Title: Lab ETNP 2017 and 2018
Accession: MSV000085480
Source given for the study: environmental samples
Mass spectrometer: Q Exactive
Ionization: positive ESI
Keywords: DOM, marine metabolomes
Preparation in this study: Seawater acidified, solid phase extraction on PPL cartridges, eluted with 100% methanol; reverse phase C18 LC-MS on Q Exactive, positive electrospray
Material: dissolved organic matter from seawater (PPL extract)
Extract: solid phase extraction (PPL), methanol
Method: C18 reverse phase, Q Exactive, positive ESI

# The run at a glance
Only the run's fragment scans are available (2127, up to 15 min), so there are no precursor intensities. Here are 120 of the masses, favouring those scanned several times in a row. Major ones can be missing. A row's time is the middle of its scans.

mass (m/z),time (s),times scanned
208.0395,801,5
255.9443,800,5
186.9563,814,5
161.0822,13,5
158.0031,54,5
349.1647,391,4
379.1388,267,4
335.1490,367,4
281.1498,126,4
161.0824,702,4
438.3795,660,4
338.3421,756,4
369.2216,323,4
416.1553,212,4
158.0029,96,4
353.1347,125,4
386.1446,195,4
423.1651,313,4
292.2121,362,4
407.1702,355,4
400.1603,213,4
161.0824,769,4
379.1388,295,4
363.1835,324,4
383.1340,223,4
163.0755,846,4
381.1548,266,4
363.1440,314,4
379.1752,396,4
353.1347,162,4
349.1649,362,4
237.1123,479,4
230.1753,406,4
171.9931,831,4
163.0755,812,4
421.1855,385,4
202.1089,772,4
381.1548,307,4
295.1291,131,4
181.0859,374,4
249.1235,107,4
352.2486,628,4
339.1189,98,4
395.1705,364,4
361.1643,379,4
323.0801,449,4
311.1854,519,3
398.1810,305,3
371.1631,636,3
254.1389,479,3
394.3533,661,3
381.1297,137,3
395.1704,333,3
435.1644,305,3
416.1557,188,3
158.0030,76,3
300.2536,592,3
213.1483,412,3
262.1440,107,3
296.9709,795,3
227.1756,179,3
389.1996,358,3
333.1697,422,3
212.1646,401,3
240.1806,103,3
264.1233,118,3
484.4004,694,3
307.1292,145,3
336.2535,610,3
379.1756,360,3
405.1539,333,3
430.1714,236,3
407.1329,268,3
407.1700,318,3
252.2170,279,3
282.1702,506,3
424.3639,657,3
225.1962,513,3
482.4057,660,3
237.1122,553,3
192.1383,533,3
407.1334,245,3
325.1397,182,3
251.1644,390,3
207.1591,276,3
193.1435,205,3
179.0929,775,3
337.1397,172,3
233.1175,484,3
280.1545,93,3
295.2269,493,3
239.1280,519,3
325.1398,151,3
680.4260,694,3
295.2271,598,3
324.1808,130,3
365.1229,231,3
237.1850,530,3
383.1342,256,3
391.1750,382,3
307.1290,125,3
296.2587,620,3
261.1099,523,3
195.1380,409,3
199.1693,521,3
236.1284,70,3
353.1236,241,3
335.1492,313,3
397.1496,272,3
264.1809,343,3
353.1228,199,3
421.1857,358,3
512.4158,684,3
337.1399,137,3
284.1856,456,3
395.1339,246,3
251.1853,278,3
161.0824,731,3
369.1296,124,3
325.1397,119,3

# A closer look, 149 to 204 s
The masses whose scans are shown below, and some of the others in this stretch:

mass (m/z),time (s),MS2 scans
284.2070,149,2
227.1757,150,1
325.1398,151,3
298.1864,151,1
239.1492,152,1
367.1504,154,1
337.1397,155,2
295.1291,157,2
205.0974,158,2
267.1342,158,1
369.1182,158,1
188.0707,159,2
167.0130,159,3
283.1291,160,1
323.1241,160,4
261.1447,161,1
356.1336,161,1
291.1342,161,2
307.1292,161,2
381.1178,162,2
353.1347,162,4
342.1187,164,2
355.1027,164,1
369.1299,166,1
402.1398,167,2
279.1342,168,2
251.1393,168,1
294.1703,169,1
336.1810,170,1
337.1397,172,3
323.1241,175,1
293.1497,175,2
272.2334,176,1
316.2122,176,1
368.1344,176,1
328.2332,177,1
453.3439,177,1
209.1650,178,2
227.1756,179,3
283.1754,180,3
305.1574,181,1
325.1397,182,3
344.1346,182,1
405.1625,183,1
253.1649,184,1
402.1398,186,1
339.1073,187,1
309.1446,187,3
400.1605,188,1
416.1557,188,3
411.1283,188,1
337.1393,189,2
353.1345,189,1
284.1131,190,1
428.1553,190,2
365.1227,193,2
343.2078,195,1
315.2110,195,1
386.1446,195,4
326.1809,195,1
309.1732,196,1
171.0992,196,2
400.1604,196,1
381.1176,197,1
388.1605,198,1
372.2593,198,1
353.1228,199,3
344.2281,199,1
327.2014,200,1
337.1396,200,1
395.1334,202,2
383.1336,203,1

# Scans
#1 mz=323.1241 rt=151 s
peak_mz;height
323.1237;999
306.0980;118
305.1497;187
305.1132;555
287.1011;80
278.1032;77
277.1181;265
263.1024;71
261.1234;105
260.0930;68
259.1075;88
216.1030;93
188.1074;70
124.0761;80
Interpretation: Ion formula C15H19N2O6+; adduct and structure open.
Fragment ions:
m/z 124.0761 C7H10NO+
m/z 188.1074 C12H14NO+
m/z 216.1030 C13H14NO2+
m/z 259.1075 C14H15N2O3+ (CH2O2 + H2O lost)
m/z 260.0930 C14H14NO4+ (CH5NO2 lost)
m/z 261.1234 C14H17N2O3+ (CH2O3 lost)
m/z 263.1024 C13H15N2O4+ (C2H4O2 lost)
m/z 277.1181 C14H17N2O4+ (CH2O2 lost)
m/z 278.1032 C14H16NO5+ (CH3NO lost)
m/z 305.1132 C15H17N2O5+ (H2O lost)
m/z 306.0980 C15H16NO6+ (NH3 lost)
m/z 323.1237 precursor

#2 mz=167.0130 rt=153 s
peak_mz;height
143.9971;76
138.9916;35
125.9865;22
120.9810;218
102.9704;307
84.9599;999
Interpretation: Reads as inorganic or metal-containing ion.

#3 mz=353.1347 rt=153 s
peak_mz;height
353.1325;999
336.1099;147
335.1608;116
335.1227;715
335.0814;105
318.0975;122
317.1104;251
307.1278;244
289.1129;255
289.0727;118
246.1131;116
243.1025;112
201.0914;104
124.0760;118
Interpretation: Neutral losses: H2O + NH3 to 318.0975. Fragments with one fitting formula: 124.0760 C7H10NO+.

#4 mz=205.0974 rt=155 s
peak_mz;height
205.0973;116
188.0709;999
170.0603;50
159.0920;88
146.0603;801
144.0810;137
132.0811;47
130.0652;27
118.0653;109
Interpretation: Tryptophan, C11H12N2O2, [M+H]+, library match (level 2). SMILES NC(Cc1c[nH]c2ccccc12)C(=O)O Could also be O=C(O)CNCc1c[nH]c2ccccc12. (Indoles and derivatives).
Fragment ions:
m/z 118.0653 C8H8N+ (C3H5NO2 lost)
m/z 130.0652 C9H8N+ (C2H5NO2 lost)
m/z 132.0811 C9H10N+ (C2H3NO2 lost)
m/z 144.0810 C10H10N+ (CH3NO2 lost)
m/z 146.0603 C9H8NO+ (C2H5NO lost)
m/z 159.0920 C10H11N2+ (CH2O2 lost)
m/z 170.0603 C11H8NO+ (H2O + NH3 lost)
m/z 188.0709 C11H10NO2+ (NH3 lost)
m/z 205.0973 precursor

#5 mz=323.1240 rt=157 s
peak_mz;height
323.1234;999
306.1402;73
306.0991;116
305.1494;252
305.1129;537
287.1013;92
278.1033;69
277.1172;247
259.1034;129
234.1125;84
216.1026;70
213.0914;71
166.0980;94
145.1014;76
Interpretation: Ion formula C15H19N2O6+; adduct and structure open.
Fragment ions:
m/z 145.1014 C11H13+
m/z 213.0914 C14H13O2+
m/z 216.1026 C13H14NO2+
m/z 234.1125 C13H16NO3+ (C2H3NO3 lost)
m/z 278.1033 C14H16NO5+ (CH3NO lost)
m/z 305.1129 C15H17N2O5+ (H2O lost)
m/z 323.1234 precursor

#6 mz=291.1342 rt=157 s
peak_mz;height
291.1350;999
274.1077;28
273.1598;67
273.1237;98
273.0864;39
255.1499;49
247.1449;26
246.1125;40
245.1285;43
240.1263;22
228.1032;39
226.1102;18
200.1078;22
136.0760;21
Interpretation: Ion formula C15H19N2O4+; adduct and structure open. This scan alone may not settle the call.
Fragment ions:
m/z 136.0760 C8H10NO+
m/z 200.1078 C13H14NO+ (C2H5NO3 lost)
m/z 226.1102 C14H14N2O+•
m/z 245.1285 C14H17N2O2+ (CH2O2 lost)
m/z 246.1125 C14H16NO3+ (CH3NO lost)
m/z 247.1449 C14H19N2O2+ (CO2 lost)
m/z 273.1237 C15H17N2O3+ (H2O lost)
m/z 274.1077 C15H16NO4+ (NH3 lost)
m/z 291.1350 precursor

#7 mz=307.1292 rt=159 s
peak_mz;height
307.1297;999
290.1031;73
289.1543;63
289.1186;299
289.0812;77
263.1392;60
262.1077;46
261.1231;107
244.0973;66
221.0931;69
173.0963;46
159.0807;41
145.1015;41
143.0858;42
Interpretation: Ion formula C15H19N2O5+; adduct and structure open.
Fragment ions:
m/z 143.0858 C11H11+
m/z 145.1015 C11H13+
m/z 159.0807 C11H11O+
m/z 173.0963 C12H13O+
m/z 221.0931 C11H13N2O3+ (C4H6O2 lost)
m/z 244.0973 C14H14NO3+ (CH5NO2 lost)
m/z 261.1231 C14H17N2O3+ (CH2O2 lost)
m/z 262.1077 C14H16NO4+ (CH3NO lost)
m/z 263.1392 C14H19N2O3+ (CO2 lost)
m/z 289.1186 C15H17N2O4+ (H2O lost)
m/z 290.1031 C15H16NO5+ (NH3 lost)
m/z 307.1297 precursor

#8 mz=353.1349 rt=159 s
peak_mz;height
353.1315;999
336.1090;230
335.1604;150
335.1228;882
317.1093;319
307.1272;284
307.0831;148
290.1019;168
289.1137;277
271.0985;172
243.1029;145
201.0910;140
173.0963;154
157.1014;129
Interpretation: Neutral losses: NH3 to 336.1090. Fragments with one fitting formula: 157.1014 C12H13+.

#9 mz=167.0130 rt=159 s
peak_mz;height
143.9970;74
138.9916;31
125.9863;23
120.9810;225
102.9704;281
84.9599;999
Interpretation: Reads as inorganic or metal-containing ion.

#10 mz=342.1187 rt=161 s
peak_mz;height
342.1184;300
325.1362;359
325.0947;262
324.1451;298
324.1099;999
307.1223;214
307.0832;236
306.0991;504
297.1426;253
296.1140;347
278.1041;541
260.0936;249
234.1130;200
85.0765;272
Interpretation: Best ion formula, uncertain: C15H20NO8+. This ion alone may not settle the call.

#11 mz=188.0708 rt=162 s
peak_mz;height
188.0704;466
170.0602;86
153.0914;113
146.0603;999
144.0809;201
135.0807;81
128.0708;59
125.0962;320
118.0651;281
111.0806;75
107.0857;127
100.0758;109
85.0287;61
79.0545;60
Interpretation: Comes out with scan 4, and together they fit one molecule, C11H12N2O2, as [M+H]+ there and [M+H-NH3]+ here. The ion is then C11H10NO2+.
Fragment ions:
m/z 79.0545 C6H7+
m/z 85.0287 C4H5O2+
m/z 118.0651 C8H8N+ (C3H2O2 lost)
m/z 144.0809 C10H10N+ (CO2 lost)
m/z 146.0603 C9H8NO+ (C2H2O lost)
m/z 170.0602 C11H8NO+ (H2O lost)
m/z 188.0704 precursor

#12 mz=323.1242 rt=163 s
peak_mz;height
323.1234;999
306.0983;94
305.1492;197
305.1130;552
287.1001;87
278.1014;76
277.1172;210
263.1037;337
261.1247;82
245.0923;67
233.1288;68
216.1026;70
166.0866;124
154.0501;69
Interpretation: Ion formula C15H19N2O6+; adduct and structure open.
Fragment ions:
m/z 154.0501 C7H8NO3+
m/z 166.0866 C9H12NO2+
m/z 216.1026 C13H14NO2+
m/z 233.1288 C13H17N2O2+ (C2H2O4 lost)
m/z 245.0923 C13H13N2O3+ (C2H6O3 lost)
m/z 261.1247 C14H17N2O3+ (CH2O3 lost)
m/z 263.1037 C13H15N2O4+ (C2H4O2 lost)
m/z 305.1130 C15H17N2O5+ (H2O lost)
m/z 306.0983 C15H16NO6+ (NH3 lost)
m/z 323.1234 precursor

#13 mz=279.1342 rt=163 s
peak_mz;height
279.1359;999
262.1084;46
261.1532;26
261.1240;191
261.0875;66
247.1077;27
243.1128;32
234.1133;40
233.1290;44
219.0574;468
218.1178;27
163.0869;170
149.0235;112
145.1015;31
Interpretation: Ion formula C14H19N2O4+; adduct and structure open. This scan alone may not settle the call.

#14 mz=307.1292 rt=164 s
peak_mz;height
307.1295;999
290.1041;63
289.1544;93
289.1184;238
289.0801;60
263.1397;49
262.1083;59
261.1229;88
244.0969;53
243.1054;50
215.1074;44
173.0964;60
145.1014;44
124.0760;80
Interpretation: Ion formula C15H19N2O5+; adduct and structure open.
Fragment ions:
m/z 124.0760 C7H10NO+
m/z 145.1014 C11H13+
m/z 173.0964 C12H13O+
m/z 215.1074 C14H15O2+ (CH4N2O3 lost)
m/z 244.0969 C14H14NO3+ (CH5NO2 lost)
m/z 261.1229 C14H17N2O3+ (CH2O2 lost)
m/z 262.1083 C14H16NO4+ (CH3NO lost)
m/z 263.1397 C14H19N2O3+ (CO2 lost)
m/z 289.1184 C15H17N2O4+ (H2O lost)
m/z 307.1295 precursor

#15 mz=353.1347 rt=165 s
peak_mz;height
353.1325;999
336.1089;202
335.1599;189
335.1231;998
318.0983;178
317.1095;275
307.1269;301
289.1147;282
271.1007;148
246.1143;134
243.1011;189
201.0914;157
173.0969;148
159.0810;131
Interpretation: Neutral losses: NH3 to 336.1089, H2O + NH3 to 318.0983.

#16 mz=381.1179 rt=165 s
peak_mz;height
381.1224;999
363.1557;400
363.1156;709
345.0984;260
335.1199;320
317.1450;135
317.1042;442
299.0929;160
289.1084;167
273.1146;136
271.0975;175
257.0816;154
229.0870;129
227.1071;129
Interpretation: Unassigned.

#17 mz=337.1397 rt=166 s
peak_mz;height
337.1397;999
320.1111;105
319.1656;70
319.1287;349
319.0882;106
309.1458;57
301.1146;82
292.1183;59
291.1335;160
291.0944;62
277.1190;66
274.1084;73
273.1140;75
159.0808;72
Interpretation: Best ion formula, uncertain: C16H21N2O6+.
Fragment ions:
m/z 159.0808 C11H11O+
m/z 274.1084 C15H16NO4+ (CH5NO2 lost)
m/z 277.1190 C14H17N2O4+ (C2H4O2 lost)
m/z 291.1335 C15H19N2O4+ (CH2O2 lost)
m/z 292.1183 C15H18NO5+ (CH3NO lost)
m/z 309.1458 C15H21N2O5+ (CO lost)
m/z 319.1287 C16H19N2O5+ (H2O lost)
m/z 337.1397 precursor

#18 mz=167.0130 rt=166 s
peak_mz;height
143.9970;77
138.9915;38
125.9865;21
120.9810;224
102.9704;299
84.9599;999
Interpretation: Reads as inorganic or metal-containing ion.

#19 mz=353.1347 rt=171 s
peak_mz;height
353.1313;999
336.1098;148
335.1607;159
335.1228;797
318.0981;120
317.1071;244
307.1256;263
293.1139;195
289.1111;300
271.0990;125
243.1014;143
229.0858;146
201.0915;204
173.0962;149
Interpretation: Neutral losses: H2O + NH3 to 318.0981, C2H4O2 to 293.1139.

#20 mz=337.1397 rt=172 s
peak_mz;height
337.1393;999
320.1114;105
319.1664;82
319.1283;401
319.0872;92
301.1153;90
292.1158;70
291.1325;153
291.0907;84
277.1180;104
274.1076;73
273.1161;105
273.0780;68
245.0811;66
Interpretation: Best ion formula, uncertain: C16H21N2O6+.
Fragment ions:
m/z 245.0811 C14H13O4+ (C2H8N2O2 lost)
m/z 274.1076 C15H16NO4+ (CH5NO2 lost)
m/z 277.1180 C14H17N2O4+ (C2H4O2 lost)
m/z 319.1283 C16H19N2O5+ (H2O lost)
m/z 337.1393 precursor

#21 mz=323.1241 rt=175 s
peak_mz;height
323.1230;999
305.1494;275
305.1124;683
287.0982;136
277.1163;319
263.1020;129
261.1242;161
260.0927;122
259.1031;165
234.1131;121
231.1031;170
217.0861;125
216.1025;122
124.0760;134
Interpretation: Best ion formula, uncertain: C15H19N2O6+.
Fragment ions:
m/z 124.0760 C7H10NO+
m/z 216.1025 C13H14NO2+
m/z 217.0861 C13H13O3+
m/z 234.1131 C13H16NO3+ (C2H3NO3 lost)
m/z 260.0927 C14H14NO4+ (CH5NO2 lost)
m/z 261.1242 C14H17N2O3+ (CH2O3 lost)
m/z 323.1230 precursor

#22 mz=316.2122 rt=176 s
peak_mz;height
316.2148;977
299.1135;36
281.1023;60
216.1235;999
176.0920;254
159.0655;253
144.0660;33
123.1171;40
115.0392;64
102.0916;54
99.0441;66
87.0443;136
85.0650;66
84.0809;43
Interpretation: Ranked ion formulas (unconfirmed): C16H30NO5+ 0.75. If right, neutral C16H29NO5, [M+H]+. Under C16H30NO5+: peaks explained: 216.1235 C10H18NO4+, 176.0920 C7H14NO4+, 159.0655 C7H11O4+, 123.1171 C9H15+, 115.0392 C5H7O3+, 102.0916 C5H12NO+, 99.0441 C5H7O2+, 87.0443 C4H7O2+, 85.0650 C5H9O+, 84.0809 C5H10N+.

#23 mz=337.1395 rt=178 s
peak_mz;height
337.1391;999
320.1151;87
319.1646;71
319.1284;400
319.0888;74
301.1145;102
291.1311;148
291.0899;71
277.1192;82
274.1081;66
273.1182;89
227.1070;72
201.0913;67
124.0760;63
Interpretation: Best ion formula, uncertain: C16H21N2O6+.
Fragment ions:
m/z 124.0760 C7H10NO+
m/z 201.0913 C13H13O2+
m/z 227.1070 C15H15O2+
m/z 274.1081 C15H16NO4+ (CH5NO2 lost)
m/z 277.1192 C14H17N2O4+ (C2H4O2 lost)
m/z 319.1284 C16H19N2O5+ (H2O lost)
m/z 337.1391 precursor

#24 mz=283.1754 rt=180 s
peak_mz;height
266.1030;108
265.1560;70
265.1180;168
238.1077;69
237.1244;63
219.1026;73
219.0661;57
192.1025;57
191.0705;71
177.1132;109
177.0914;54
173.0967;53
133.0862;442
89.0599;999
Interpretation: Ranked ion formulas (unconfirmed): C12H27O7+ 0.22. Fragments with one fitting formula: 133.0862 C6H13O3+, 89.0599 C4H9O2+. Often a marker: 133.0862 (polyethylene glycol unit), 89.0599 (polyethylene glycol unit); isomers are possible.

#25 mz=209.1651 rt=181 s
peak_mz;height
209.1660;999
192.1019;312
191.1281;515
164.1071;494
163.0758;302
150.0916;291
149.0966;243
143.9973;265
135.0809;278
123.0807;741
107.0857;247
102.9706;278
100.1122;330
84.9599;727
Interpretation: Best ion formula, uncertain: C12H21N2O+.
Fragment ions:
m/z 100.1122 C6H14N+
m/z 107.0857 C8H11+
m/z 123.0807 C8H11O+ (C4H10N2 lost)
m/z 135.0809 C9H11O+ (C3H10N2 lost)
m/z 149.0966 C10H13O+ (C2H8N2 lost)
m/z 150.0916 C9H12NO+ (C3H9N lost)
m/z 164.1071 C10H14NO+ (C2H7N lost)
m/z 209.1660 precursor
Chance of each structure for C12H20N2O [M+H]+:
Cc1oc(C)c2c1CCN(C)C2CCN (0.14)
other (0.86)

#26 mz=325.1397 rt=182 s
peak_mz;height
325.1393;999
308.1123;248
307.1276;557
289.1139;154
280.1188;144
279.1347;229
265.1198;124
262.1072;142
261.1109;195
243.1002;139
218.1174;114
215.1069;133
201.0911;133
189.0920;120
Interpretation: Ion formula C15H21N2O6+; adduct and structure open.
Fragment ions:
m/z 189.0920 C12H13O2+
m/z 201.0911 C13H13O2+
m/z 215.1069 C14H15O2+
m/z 218.1174 C13H16NO2+
m/z 262.1072 C14H16NO4+ (CH5NO2 lost)
m/z 279.1347 C14H19N2O4+ (CH2O2 lost)
m/z 280.1188 C14H18NO5+ (CH3NO lost)
m/z 325.1393 precursor

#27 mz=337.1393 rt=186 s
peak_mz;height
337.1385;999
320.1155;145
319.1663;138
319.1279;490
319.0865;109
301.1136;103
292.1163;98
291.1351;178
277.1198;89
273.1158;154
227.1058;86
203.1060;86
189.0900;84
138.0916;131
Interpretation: Best ion formula, uncertain: C16H21N2O6+.

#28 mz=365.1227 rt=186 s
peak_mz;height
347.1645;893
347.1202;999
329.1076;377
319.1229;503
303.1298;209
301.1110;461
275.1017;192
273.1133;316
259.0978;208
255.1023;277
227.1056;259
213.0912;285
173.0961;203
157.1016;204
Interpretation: Fragments with one fitting formula: 157.1016 C12H13+.

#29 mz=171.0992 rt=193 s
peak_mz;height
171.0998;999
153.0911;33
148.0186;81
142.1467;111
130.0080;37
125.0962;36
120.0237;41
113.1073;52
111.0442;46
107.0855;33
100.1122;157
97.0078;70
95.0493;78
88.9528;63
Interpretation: Fragments with one fitting formula: 113.1073 C6H13N2+, 111.0442 C6H7O2+, 95.0493 C6H7O+.

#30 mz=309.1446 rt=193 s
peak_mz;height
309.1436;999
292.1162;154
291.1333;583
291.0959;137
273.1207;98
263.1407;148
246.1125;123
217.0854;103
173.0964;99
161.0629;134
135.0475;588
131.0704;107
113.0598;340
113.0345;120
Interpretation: Ion formula C15H21N2O5+; adduct and structure open. This scan alone may not settle the call.

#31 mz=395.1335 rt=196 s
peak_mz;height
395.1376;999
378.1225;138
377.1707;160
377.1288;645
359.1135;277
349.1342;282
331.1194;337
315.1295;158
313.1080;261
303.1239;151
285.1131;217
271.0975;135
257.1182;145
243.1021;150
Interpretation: Neutral losses: 2 H2O to 359.1135.

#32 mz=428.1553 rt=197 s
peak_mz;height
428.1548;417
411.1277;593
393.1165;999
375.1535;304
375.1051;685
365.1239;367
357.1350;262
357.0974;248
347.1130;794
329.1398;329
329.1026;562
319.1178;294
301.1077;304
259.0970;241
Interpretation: Ion formula C19H26NO10+; adduct and structure open.
Fragment ions:
m/z 259.0970 C15H15O4+
m/z 301.1077 C17H17O5+
m/z 319.1178 C17H19O6+
m/z 329.1026 C18H17O6+
m/z 347.1130 C18H19O7+
m/z 357.0974 C19H17O7+
m/z 365.1239 C18H21O8+ (CH5NO2 lost)
m/z 375.1535 C16H25NO9+•
m/z 428.1548 precursor

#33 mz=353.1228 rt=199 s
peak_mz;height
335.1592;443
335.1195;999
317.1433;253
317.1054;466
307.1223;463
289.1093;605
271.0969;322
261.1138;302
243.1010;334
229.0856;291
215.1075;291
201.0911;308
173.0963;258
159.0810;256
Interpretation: Not annotated.

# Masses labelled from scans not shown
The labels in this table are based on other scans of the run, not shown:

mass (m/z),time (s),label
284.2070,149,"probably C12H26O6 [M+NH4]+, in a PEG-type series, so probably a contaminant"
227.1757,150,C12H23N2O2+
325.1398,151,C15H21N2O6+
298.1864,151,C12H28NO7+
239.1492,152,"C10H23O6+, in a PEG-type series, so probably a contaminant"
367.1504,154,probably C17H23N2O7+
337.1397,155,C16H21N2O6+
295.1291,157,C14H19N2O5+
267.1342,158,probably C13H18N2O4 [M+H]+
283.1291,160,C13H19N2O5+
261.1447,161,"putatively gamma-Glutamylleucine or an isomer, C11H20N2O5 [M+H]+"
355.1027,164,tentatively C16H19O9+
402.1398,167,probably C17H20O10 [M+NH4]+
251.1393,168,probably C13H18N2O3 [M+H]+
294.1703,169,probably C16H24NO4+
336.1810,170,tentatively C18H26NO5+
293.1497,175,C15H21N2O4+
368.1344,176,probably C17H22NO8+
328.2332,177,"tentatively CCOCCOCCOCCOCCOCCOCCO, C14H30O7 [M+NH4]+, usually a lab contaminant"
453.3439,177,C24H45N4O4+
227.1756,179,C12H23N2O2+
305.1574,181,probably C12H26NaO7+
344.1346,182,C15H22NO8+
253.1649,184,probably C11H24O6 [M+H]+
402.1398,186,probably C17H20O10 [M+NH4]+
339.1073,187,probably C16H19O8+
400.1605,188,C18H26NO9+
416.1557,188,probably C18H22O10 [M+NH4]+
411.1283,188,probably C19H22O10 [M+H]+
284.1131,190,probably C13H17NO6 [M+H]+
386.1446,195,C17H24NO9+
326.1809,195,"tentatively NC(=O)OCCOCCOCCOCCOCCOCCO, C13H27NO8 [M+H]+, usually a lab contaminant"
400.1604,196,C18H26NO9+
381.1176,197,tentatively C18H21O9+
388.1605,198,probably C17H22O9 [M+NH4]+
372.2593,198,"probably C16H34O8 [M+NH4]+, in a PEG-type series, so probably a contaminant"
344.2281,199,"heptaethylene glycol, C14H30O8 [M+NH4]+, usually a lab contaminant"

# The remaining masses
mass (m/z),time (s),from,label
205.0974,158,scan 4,"putatively Tryptophan or an isomer, C11H12N2O2 [M+H]+"
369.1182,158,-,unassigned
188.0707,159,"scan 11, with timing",probably [M+H-NH3]+ of the molecule that gives 205.0974 (putatively Tryptophan or an isomer)
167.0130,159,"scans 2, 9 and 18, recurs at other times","probably an inorganic or metal-containing ion (perhaps background, or a peak's tail)"
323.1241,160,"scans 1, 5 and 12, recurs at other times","C15H19N2O6+ (perhaps background, or a peak's tail)"
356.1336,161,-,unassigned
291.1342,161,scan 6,probably C15H19N2O4+
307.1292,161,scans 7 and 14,C15H19N2O5+
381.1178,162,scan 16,unassigned
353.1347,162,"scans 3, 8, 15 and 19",unassigned
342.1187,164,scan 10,tentatively C15H20NO8+
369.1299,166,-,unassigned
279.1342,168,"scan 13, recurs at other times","probably C14H19N2O4+ (perhaps background, or a peak's tail)"
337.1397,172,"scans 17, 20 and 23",tentatively C16H21N2O6+
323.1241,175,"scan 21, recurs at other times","tentatively C15H19N2O6+ (perhaps background, or a peak's tail)"
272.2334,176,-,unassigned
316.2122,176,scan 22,unassigned
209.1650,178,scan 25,tentatively C12H21N2O+
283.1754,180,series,"probably an ethoxylated polymer, one of a series 44.026 Da apart in neutral mass"
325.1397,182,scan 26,C15H21N2O6+
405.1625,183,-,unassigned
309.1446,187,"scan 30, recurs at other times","probably C15H21N2O5+ (perhaps background, or a peak's tail)"
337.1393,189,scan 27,tentatively C16H21N2O6+
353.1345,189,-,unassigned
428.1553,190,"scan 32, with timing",probably [M+NH4]+ of the molecule that gives 411.1283 (C19H22O10)
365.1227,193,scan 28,unassigned
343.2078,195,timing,"probably [M+NH4]+ of the molecule that gives 326.1809 (tentatively NC(=O)OCCOCCOCCOCCOCCOCCO), usually a lab contaminant"
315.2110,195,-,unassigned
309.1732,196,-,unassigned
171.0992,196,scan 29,unassigned
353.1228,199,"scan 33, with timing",probably [M+H-H2O]+ of the molecule that gives 388.1605 (C17H22O9)
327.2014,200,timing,"probably [M+H]+ of the molecule that gives 344.2281 (heptaethylene glycol), usually a lab contaminant"
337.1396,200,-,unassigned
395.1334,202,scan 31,unassigned
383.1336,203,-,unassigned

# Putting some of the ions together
- At 158 s, 2 masses probably come from one molecule, putatively Tryptophan or an isomer (C11H12N2O2): 205.0974 [M+H]+ and 188.0707 [M+H-NH3]+.
- At 188 s, 2 masses probably come from one molecule, C19H22O10: 411.1283 [M+H]+ and 428.1553 [M+NH4]+.
- At 195 s, 2 masses probably come from one molecule, tentatively NC(=O)OCCOCCOCCOCCOCCOCCO (C13H27NO8), usually a lab contaminant: 326.1809 [M+H]+ and 343.2078 [M+NH4]+.
- At 198 s, 2 masses probably come from one molecule, C17H22O9: 388.1605 [M+NH4]+ and 353.1228 [M+H-H2O]+.
- At 199 s, 2 masses probably come from one molecule, heptaethylene glycol (C14H30O8), usually a lab contaminant: 344.2281 [M+NH4]+ and 327.2014 [M+H]+.